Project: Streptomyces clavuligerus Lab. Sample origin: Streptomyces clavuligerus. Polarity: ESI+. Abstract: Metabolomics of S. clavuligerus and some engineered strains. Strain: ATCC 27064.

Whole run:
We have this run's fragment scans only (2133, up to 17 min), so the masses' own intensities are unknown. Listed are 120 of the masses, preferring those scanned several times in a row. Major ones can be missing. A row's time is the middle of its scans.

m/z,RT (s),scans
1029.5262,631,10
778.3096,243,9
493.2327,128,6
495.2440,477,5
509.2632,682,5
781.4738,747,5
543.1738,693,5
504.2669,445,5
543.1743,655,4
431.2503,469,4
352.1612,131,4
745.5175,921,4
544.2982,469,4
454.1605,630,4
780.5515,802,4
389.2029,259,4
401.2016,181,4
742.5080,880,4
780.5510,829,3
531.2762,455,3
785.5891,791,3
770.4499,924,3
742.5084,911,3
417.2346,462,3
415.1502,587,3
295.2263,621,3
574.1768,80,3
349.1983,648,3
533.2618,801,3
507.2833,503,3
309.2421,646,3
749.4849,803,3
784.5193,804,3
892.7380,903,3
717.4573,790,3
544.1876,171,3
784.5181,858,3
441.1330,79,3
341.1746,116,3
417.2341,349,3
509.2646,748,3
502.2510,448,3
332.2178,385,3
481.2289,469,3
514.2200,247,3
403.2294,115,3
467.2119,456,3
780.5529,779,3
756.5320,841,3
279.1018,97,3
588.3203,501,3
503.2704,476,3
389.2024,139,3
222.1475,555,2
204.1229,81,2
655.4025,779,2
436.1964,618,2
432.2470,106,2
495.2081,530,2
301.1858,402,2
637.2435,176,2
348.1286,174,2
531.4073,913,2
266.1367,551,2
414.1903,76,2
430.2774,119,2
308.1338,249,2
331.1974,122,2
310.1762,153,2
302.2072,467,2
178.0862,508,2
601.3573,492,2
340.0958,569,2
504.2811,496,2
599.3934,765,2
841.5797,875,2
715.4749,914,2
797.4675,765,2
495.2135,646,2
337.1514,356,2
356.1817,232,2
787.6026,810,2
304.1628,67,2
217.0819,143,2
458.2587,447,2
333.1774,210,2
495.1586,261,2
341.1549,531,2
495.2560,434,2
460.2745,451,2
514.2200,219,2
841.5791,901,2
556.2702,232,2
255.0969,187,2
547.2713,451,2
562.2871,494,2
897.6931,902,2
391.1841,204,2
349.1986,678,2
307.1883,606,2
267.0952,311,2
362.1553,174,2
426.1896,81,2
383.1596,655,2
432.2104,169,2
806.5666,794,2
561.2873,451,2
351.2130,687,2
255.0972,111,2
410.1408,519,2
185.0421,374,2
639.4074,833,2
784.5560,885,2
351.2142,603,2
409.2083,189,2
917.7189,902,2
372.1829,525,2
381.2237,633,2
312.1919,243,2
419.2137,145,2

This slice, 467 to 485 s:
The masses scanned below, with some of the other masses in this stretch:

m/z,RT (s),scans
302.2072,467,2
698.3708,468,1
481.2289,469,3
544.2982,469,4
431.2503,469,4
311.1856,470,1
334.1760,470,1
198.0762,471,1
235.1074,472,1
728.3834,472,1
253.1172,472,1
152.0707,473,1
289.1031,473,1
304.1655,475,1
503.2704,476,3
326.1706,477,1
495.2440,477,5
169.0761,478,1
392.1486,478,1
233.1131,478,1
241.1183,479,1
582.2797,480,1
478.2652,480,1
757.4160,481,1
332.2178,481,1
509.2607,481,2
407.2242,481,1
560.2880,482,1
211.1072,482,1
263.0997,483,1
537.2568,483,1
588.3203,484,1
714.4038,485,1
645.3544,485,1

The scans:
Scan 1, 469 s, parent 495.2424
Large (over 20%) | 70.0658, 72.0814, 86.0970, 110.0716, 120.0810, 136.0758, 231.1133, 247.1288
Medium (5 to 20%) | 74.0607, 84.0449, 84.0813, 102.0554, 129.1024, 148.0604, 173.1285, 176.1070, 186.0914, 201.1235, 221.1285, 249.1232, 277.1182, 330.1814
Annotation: Best ion formula, uncertain: C21H36N4NaO8+. Another ion of the same compound would help confirm this. Confidence 0.68.
Fragment ions: 70.0658: C4H8N+; 72.0814: C4H10N+; 74.0607: C3H8NO+; 84.0449: C4H6NO+; 84.0813: C5H10N+; 86.0970: C5H12N+; 102.0554: C4H8NO2+; 110.0716: C5H8N3+; 120.0810: C8H10N+; 129.1024: C6H13N2O+; 136.0758: C8H10NO+; 148.0604: C5H10NO4+; 173.1285: C8H17N2O2+; 176.1070: C11H14NO+; 186.0914: C12H12NO+; 201.1235: C9H17N2O3+; 221.1285: C12H17N2O2+; 231.1133: C13H15N2O2+; 247.1288: C10H19N2O5+; 249.1232: C13H17N2O3+; 277.1182: C14H17N2O4+; 330.1814: C18H24N3O3+

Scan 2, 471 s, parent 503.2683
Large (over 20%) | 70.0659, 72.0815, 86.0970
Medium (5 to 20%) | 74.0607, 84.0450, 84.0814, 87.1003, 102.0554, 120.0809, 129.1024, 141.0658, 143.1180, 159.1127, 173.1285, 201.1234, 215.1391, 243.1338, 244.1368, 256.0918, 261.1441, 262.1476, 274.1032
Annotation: Low-mass fragments fit 173.1285 C8H17N2O2+, 159.1127 C7H15N2O2+, 143.1180 C7H15N2O+, 141.0658 C6H9N2O2+, 129.1024 C6H13N2O+, 120.0809 C8H10N+, 102.0554 C4H8NO2+, 86.0970 C5H12N+, 84.0814 C5H10N+, 84.0450 C4H6NO+. Formula: undetermined. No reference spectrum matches.

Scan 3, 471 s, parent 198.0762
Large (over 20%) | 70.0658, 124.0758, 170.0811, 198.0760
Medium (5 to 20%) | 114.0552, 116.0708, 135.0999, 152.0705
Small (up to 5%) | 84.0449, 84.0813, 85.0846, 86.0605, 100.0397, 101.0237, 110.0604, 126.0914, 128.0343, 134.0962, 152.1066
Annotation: Likely Succinyl-L-proline, O=C(O)CCC(=O)N1CCCC1C(=O)O (C9H13NO5, [M+H-H2O]+). Confidence 0.84. Class: Carboxylic acids and derivatives.
Fragment ions: 70.0658: C4H8N+ pyrrolinium (proline/pyrrolidine immonium); 84.0449: C4H6NO+; 84.0813: C5H10N+; 86.0605: C4H8NO+; 100.0397: C4H6NO2+ (loss of C5H6O2); 101.0237: C4H5O3+ (loss of C5H7NO); 110.0604: C6H8NO+ (loss of C3H4O3); 114.0552: C5H8NO2+ (loss of C4H4O2); 116.0708: C5H10NO2+ (loss of C4H2O2); 124.0758: C7H10NO+ (loss of C2H2O3); 126.0914: C7H12NO+ (loss of C2O3); 128.0343: C5H6NO3+ (loss of C4H6O); 152.0705: C8H10NO2+ (loss of CH2O2); 170.0811: C8H12NO3+ (loss of CO); 198.0760: C9H12NO4+ (precursor)
Structure candidates for C9H13NO5 [M+H-H2O]+, most likely first: Succinyl-L-proline, O=C(O)CCC(=O)N1CCCC1C(=O)O 84%; none of these 16%

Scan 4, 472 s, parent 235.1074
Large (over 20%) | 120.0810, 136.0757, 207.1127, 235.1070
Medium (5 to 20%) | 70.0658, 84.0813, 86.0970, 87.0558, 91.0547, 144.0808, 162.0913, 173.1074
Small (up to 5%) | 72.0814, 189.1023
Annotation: Ion formula C12H15N2O3+; adduct and structure open. Confidence 1.00. Class: Carboxylic acids and derivatives.
Fragment ions: 70.0658: C4H8N+; 72.0814: C4H10N+; 84.0813: C5H10N+; 87.0558: C3H7N2O+; 91.0547: C7H7+; 120.0810: C8H10N+; 136.0757: C8H10NO+ (loss of C4H5NO2); 144.0808: C10H10N+ (loss of C2H5NO3); 162.0913: C10H12NO+ (loss of C2H3NO2); 173.1074: C11H13N2+ (loss of CH2O3); 189.1023: C11H13N2O+ (loss of CH2O2); 207.1127: C11H15N2O2+ (loss of CO); 235.1070: C12H15N2O3+ (precursor)

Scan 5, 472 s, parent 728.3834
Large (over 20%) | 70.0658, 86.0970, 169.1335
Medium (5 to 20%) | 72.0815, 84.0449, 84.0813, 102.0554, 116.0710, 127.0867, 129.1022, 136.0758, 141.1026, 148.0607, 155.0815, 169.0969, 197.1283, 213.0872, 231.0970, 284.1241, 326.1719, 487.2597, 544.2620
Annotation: Low-mass fragments fit 169.1335 C9H17N2O+, 155.0815 C7H11N2O2+, 148.0607 C5H10NO4+, 141.1026 C7H13N2O+, 136.0758 C8H10NO+, 129.1022 C6H13N2O+, 127.0867 C6H11N2O+, 116.0710 C5H10NO2+, 102.0554 C4H8NO2+, 86.0970 C5H12N+, 84.0813 C5H10N+, 84.0449 C4H6NO+. Formula: undetermined. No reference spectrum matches.

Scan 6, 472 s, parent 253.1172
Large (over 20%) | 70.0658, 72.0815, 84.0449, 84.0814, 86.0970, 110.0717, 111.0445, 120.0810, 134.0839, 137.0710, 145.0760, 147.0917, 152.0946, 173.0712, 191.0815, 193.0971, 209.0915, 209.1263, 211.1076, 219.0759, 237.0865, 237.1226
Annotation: Best ion formula, uncertain: C12H17N2O4+. Another ion of the same compound would help confirm this. Confidence 0.54.
Fragment ions: 70.0658: C4H8N+; 72.0815: C4H10N+; 84.0449: C4H6NO+; 84.0814: C5H10N+; 86.0970: C5H12N+; 111.0445: C6H7O2+; 120.0810: C8H10N+; 134.0839: C8H10N2+•; 137.0710: C7H9N2O+; 145.0760: C9H9N2+; 147.0917: C9H11N2+; 152.0946: C8H12N2O+•; 173.0712: C10H9N2O+; 191.0815: C10H11N2O2+ (loss of C2H6O2); 193.0971: C10H13N2O2+ (loss of C2H4O2); 211.1076: C10H15N2O3+ (loss of C2H2O); 219.0759: C11H11N2O3+; 237.0865: C11H13N2O4+ (loss of CH4)

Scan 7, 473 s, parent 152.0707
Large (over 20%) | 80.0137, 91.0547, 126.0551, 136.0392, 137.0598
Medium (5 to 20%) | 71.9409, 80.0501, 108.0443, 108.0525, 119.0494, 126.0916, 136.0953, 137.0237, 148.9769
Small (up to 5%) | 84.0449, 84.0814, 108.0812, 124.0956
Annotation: Ion formula C8H10NO2+; adduct and structure open. May be an in-source fragment.

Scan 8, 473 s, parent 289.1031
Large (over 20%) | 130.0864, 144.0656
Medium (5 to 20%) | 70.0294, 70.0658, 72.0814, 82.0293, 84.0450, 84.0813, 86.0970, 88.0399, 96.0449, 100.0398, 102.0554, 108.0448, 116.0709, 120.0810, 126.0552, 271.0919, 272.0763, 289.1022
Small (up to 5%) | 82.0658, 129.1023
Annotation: Ion formula C11H17N2O7+; adduct and structure open. Confidence 0.99.
Fragment ions: 70.0294: C3H4NO+; 70.0658: C4H8N+; 72.0814: C4H10N+; 82.0293: C4H4NO+; 82.0658: C5H8N+; 84.0450: C4H6NO+; 84.0813: C5H10N+; 86.0970: C5H12N+; 88.0399: C3H6NO2+; 96.0449: C5H6NO+; 100.0398: C4H6NO2+; 102.0554: C4H8NO2+; 108.0448: C6H6NO+; 116.0709: C5H10NO2+; 120.0810: C8H10N+; 126.0552: C6H8NO2+; 129.1023: C6H13N2O+; 130.0864: C6H12NO2+; 144.0656: C6H10NO3+; 272.0763: C11H14NO7+ (loss of NH3); 289.1022: C11H17N2O7+ (precursor)

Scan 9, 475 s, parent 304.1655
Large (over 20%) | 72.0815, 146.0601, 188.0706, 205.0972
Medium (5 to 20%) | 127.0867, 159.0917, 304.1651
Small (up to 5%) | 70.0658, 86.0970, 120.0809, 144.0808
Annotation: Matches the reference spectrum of Val-trp. Formula C16H21N3O3, ion [M+H]+, structure CC(C)C(N)C(=O)NC(Cc1c[nH]c2ccccc12)C(=O)O. (Organic acids and derivatives > Carboxylic acids and derivatives).
Fragment ions: 70.0658: C4H8N+; 72.0815: C4H10N+ valine immonium; 86.0970: C5H12N+; 120.0809: C8H10N+; 127.0867: C6H11N2O+; 144.0808: C10H10N+; 146.0601: C9H8NO+; 159.0917: C10H11N2+ tryptophan immonium; 188.0706: C11H10NO2+; 205.0972: C11H13N2O2+ (loss of C5H9NO); 304.1651: C16H22N3O3+ (precursor)

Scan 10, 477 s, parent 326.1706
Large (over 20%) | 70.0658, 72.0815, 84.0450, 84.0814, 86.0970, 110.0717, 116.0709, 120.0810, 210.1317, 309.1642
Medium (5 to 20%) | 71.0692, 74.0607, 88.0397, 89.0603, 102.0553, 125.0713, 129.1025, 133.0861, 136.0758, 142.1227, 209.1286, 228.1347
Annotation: Best ion formula, uncertain: C15H24N3O5+. Confidence 0.57.
Fragment ions: 70.0658: C4H8N+; 72.0815: C4H10N+; 74.0607: C3H8NO+; 84.0450: C4H6NO+; 84.0814: C5H10N+; 86.0970: C5H12N+; 88.0397: C3H6NO2+; 89.0603: C4H9O2+; 102.0553: C4H8NO2+; 110.0717: C5H8N3+; 116.0709: C5H10NO2+; 120.0810: C8H10N+; 125.0713: C6H9N2O+; 129.1025: C6H13N2O+; 133.0861: C6H13O3+; 136.0758: C8H10NO+; 142.1227: C8H16NO+; 209.1286: C11H17N2O2+; 228.1347: C10H18N3O3+ (loss of C5H6O2)

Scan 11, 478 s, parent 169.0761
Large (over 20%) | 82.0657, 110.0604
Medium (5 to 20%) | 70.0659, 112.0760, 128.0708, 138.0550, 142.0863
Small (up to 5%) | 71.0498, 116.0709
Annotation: Formula: undetermined. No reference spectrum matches.

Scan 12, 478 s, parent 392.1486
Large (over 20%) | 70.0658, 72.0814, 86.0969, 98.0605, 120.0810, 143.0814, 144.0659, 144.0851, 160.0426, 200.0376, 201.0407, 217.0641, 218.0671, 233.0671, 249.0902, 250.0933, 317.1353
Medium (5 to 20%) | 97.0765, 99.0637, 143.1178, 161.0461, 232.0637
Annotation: Best ion formula, uncertain: C15H26N3O7S+. The call may need more than this one scan. Confidence 0.69.
Fragment ions: 70.0658: C4H8N+; 72.0814: C4H10N+; 86.0969: C5H12N+; 97.0765: C5H9N2+; 98.0605: C5H8NO+; 120.0810: C8H10N+; 143.0814: C6H11N2O2+; 143.1178: C7H15N2O+; 144.0659: C6H10NO3+; 144.0851: C7H14NS+; 160.0426: C6H10NO2S+; 200.0376: C8H10NO3S+; 201.0407: C8H9O6+; 217.0641: C8H13N2O3S+; 218.0671: C8H12NO6+; 232.0637: C9H14NO4S+; 249.0902: C9H17N2O4S+; 250.0933: C9H16NO7+; 317.1353: C13H21N2O7+ (loss of C2H5NS)
Structure candidates for C15H25N3O7S [M+H]+, most likely first: CSCCC(NC(=O)CCC(NC(=O)C(C)NC(C)=O)C(=O)O)C(=O)O (in silico) 10%; none of these 90%

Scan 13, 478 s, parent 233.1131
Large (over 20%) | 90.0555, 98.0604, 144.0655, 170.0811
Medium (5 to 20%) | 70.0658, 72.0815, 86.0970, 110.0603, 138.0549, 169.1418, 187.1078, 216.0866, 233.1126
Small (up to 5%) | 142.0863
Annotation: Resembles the [M+H]+ spectrum of Gamma-Glutamylalanine (CC(NC(=O)CCC(N)C(=O)O)C(=O)O, m/z 219.0975); the precursor differs by +CH2. 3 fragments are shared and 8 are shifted. Likely C9H16N2O5, observed as [M+H]+. The link is tentative.
Fragment ions: 70.0658: C4H8N+; 90.0555: C3H8NO2+; 98.0604: C5H8NO+; 110.0603: C6H8NO+; 142.0863: C7H12NO2+ (loss of C2H5NO3); 144.0655: C6H10NO3+ (loss of C3H7NO2); 170.0811: C8H12NO3+ (loss of CH5NO2); 187.1078: C8H15N2O3+ (loss of CH2O2); 216.0866: C9H14NO5+ (loss of NH3); 233.1126: C9H17N2O5+ (precursor)

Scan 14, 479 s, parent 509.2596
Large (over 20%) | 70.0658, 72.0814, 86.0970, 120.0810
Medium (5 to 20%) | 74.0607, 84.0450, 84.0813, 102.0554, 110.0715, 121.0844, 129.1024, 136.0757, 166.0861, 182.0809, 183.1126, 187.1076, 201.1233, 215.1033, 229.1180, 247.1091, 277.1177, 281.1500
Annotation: Best ion formula, uncertain: C24H37N4O8+. Confidence 0.67.
Fragment ions: 70.0658: C4H8N+; 72.0814: C4H10N+; 74.0607: C3H8NO+; 84.0450: C4H6NO+; 84.0813: C5H10N+; 86.0970: C5H12N+; 102.0554: C4H8NO2+; 110.0715: C5H8N3+; 120.0810: C8H10N+; 129.1024: C6H13N2O+; 136.0757: C8H10NO+; 166.0861: C9H12NO2+; 182.0809: C9H12NO3+; 183.1126: C9H15N2O2+; 187.1076: C8H15N2O3+; 201.1233: C9H17N2O3+; 215.1033: C9H15N2O4+; 229.1180: C10H17N2O4+; 247.1091: C13H15N2O3+; 281.1500: C14H21N2O4+

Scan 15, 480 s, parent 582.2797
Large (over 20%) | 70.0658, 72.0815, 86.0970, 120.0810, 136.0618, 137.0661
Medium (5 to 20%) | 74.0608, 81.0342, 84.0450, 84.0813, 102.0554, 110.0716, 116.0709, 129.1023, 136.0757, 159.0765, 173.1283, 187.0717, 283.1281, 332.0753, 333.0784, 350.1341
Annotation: Low-mass fragments fit 173.1283 C8H17N2O2+, 159.0765 C6H11N2O3+, 136.0757 C8H10NO+, 136.0618 C5H6N5+, 129.1023 C6H13N2O+, 120.0810 C8H10N+, 116.0709 C5H10NO2+, 110.0716 C5H8N3+, 102.0554 C4H8NO2+, 86.0970 C5H12N+, 84.0813 C5H10N+, 84.0450 C4H6NO+, 81.0342 C5H5O+. Formula: undetermined. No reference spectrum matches.

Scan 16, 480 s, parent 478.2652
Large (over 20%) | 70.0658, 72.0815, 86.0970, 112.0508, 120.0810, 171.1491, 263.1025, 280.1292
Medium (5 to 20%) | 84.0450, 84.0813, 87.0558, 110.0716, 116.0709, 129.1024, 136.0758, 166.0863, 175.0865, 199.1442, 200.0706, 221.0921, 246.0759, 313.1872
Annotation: Low-mass fragments fit 171.1491 C9H19N2O+, 136.0758 C8H10NO+, 129.1024 C6H13N2O+, 120.0810 C8H10N+, 116.0709 C5H10NO2+, 112.0508 C4H6N3O+, 110.0716 C5H8N3+, 87.0558 C3H7N2O+, 86.0970 C5H12N+, 84.0813 C5H10N+, 84.0450 C4H6NO+. Formula: undetermined. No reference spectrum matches.

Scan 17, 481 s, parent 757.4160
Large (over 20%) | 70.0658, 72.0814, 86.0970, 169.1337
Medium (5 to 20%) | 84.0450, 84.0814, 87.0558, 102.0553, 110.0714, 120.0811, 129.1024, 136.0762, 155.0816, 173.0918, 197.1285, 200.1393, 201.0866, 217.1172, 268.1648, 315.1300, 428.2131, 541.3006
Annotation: Low-mass fragments fit 169.1337 C9H17N2O+, 155.0816 C7H11N2O2+, 136.0762 C8H10NO+, 129.1024 C6H13N2O+, 120.0811 C8H10N+, 110.0714 C5H8N3+, 102.0553 C4H8NO2+, 87.0558 C3H7N2O+, 86.0970 C5H12N+, 84.0814 C5H10N+, 84.0450 C4H6NO+. Formula: undetermined. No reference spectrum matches.

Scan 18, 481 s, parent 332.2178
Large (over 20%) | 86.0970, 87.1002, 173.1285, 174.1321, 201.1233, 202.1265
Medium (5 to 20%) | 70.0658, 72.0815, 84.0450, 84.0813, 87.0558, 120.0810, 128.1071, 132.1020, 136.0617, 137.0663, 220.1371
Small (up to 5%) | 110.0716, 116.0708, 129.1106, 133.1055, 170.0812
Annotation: Tentatively Ser-Ile-Leu, CCC(C)C(NC(=O)C(N)CO)C(=O)NC(CC(C)C)C(=O)O or a related isomer (C15H29N3O5, [M+H]+). Confidence 0.51. Class: Carboxylic acids and derivatives.
Fragment ions: 70.0658: C4H8N+; 72.0815: C4H10N+; 84.0450: C4H6NO+; 84.0813: C5H10N+; 86.0970: C5H12N+; 87.0558: C3H7N2O+; 110.0716: C5H8N3+; 116.0708: C5H10NO2+; 120.0810: C8H10N+; 128.1071: C7H14NO+; 132.1020: C6H14NO2+; 136.0617: C4H10NO4+; 170.0812: C8H12NO3+; 173.1285: C8H17N2O2+; 201.1233: C9H17N2O3+

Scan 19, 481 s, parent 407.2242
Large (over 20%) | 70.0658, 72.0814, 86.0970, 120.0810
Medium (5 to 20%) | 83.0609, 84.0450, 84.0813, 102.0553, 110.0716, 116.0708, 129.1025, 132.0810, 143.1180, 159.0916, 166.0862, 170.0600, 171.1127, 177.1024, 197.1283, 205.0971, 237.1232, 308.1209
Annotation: Low-mass fragments fit 171.1127 C8H15N2O2+, 159.0916 C10H11N2+, 143.1180 C7H15N2O+, 132.0810 C9H10N+, 129.1025 C6H13N2O+, 120.0810 C8H10N+, 116.0708 C5H10NO2+, 110.0716 C5H8N3+, 102.0553 C4H8NO2+, 86.0970 C5H12N+, 84.0813 C5H10N+, 84.0450 C4H6NO+, 83.0609 C4H7N2+. Formula: undetermined. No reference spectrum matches.

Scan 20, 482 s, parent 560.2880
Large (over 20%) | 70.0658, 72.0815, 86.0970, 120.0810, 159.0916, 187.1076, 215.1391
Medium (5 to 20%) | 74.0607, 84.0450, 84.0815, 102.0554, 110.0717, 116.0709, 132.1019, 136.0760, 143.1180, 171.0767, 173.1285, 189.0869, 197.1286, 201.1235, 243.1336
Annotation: Low-mass fragments fit 173.1285 C8H17N2O2+, 171.0767 C7H11N2O3+, 159.0916 C10H11N2+, 143.1180 C7H15N2O+, 136.0760 C8H10NO+, 132.1019 C6H14NO2+, 120.0810 C8H10N+, 116.0709 C5H10NO2+, 110.0717 C5H8N3+, 102.0554 C4H8NO2+, 86.0970 C5H12N+, 84.0450 C4H6NO+. Formula: undetermined. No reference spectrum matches.

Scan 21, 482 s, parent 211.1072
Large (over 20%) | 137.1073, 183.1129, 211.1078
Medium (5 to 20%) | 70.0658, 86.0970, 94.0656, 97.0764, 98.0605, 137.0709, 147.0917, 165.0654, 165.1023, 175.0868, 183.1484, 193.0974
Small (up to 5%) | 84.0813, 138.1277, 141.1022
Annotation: Ion formula C10H15N2O3+; adduct and structure open. Confidence 0.98. Class: Carboxylic acids and derivatives.
Fragment ions: 70.0658: C4H8N+; 84.0813: C5H10N+; 86.0970: C5H12N+; 94.0656: C6H8N+; 97.0764: C5H9N2+; 98.0605: C5H8NO+; 137.0709: C7H9N2O+ (loss of C3H6O2); 137.1073: C8H13N2+ (loss of C2H2O3); 141.1022: C7H13N2O+ (loss of C3H2O2); 147.0917: C9H11N2+ (loss of CH2O2 + H2O); 165.0654: C8H9N2O2+ (loss of C2H6O); 165.1023: C9H13N2O+ (loss of CH2O2); 175.0868: C10H11N2O+ (loss of 2 H2O); 183.1129: C9H15N2O2+ (loss of CO); 193.0974: C10H13N2O2+ (loss of H2O); 211.1078: C10H15N2O3+ (precursor)

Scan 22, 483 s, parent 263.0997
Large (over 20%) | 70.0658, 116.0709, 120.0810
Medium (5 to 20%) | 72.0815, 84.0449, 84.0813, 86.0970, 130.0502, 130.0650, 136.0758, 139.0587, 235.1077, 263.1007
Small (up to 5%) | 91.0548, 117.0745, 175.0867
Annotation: Low-mass fragments fit 136.0758 C8H10NO+, 130.0502 C5H8NO3+, 120.0810 C8H10N+, 116.0709 C5H10NO2+, 86.0970 C5H12N+, 84.0813 C5H10N+, 84.0449 C4H6NO+. Formula: undetermined. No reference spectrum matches.

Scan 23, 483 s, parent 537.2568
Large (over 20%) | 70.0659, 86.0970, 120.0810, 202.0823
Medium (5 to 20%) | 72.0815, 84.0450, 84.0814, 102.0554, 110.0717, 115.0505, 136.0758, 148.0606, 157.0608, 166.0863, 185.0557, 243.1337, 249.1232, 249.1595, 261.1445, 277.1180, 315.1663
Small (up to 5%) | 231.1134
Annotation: Low-mass fragments fit 157.0608 C6H9N2O3+, 148.0606 C5H10NO4+, 136.0758 C8H10NO+, 120.0810 C8H10N+, 115.0505 C4H7N2O2+, 110.0717 C5H8N3+, 102.0554 C4H8NO2+, 86.0970 C5H12N+, 84.0814 C5H10N+, 84.0450 C4H6NO+. Formula: undetermined. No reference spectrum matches.

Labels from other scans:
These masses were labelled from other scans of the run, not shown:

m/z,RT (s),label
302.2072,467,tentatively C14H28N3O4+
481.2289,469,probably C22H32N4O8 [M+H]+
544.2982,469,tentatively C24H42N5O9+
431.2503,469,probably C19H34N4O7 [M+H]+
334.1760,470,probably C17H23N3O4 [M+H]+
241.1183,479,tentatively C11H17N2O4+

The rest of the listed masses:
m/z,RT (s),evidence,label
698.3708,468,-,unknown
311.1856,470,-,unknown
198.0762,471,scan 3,"likely Succinyl-L-proline, C9H13NO5 [M+H-H2O]+"
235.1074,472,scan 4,C12H15N2O3+
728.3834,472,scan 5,unknown
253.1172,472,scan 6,tentatively C12H17N2O4+
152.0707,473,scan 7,probably C8H10NO2+
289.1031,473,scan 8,C11H17N2O7+
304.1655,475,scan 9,"putatively Val-trp, C16H21N3O3 [M+H]+"
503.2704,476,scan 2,unknown
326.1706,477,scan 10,tentatively C15H24N3O5+
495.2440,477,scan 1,tentatively C21H36N4NaO8+
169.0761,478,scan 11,unknown
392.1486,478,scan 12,tentatively C15H26N3O7S+
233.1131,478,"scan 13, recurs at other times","probably C9H16N2O5 [M+H]+ (perhaps background, or a peak's tail)"
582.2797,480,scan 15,unknown
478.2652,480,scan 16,unknown
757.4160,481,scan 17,unknown
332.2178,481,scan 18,"tentatively Ser-Ile-Leu or an isomer, C15H29N3O5 [M+H]+"
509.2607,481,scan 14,tentatively C24H37N4O8+
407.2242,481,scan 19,unknown
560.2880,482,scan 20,unknown
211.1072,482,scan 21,C10H15N2O3+
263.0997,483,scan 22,unknown
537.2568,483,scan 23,unknown
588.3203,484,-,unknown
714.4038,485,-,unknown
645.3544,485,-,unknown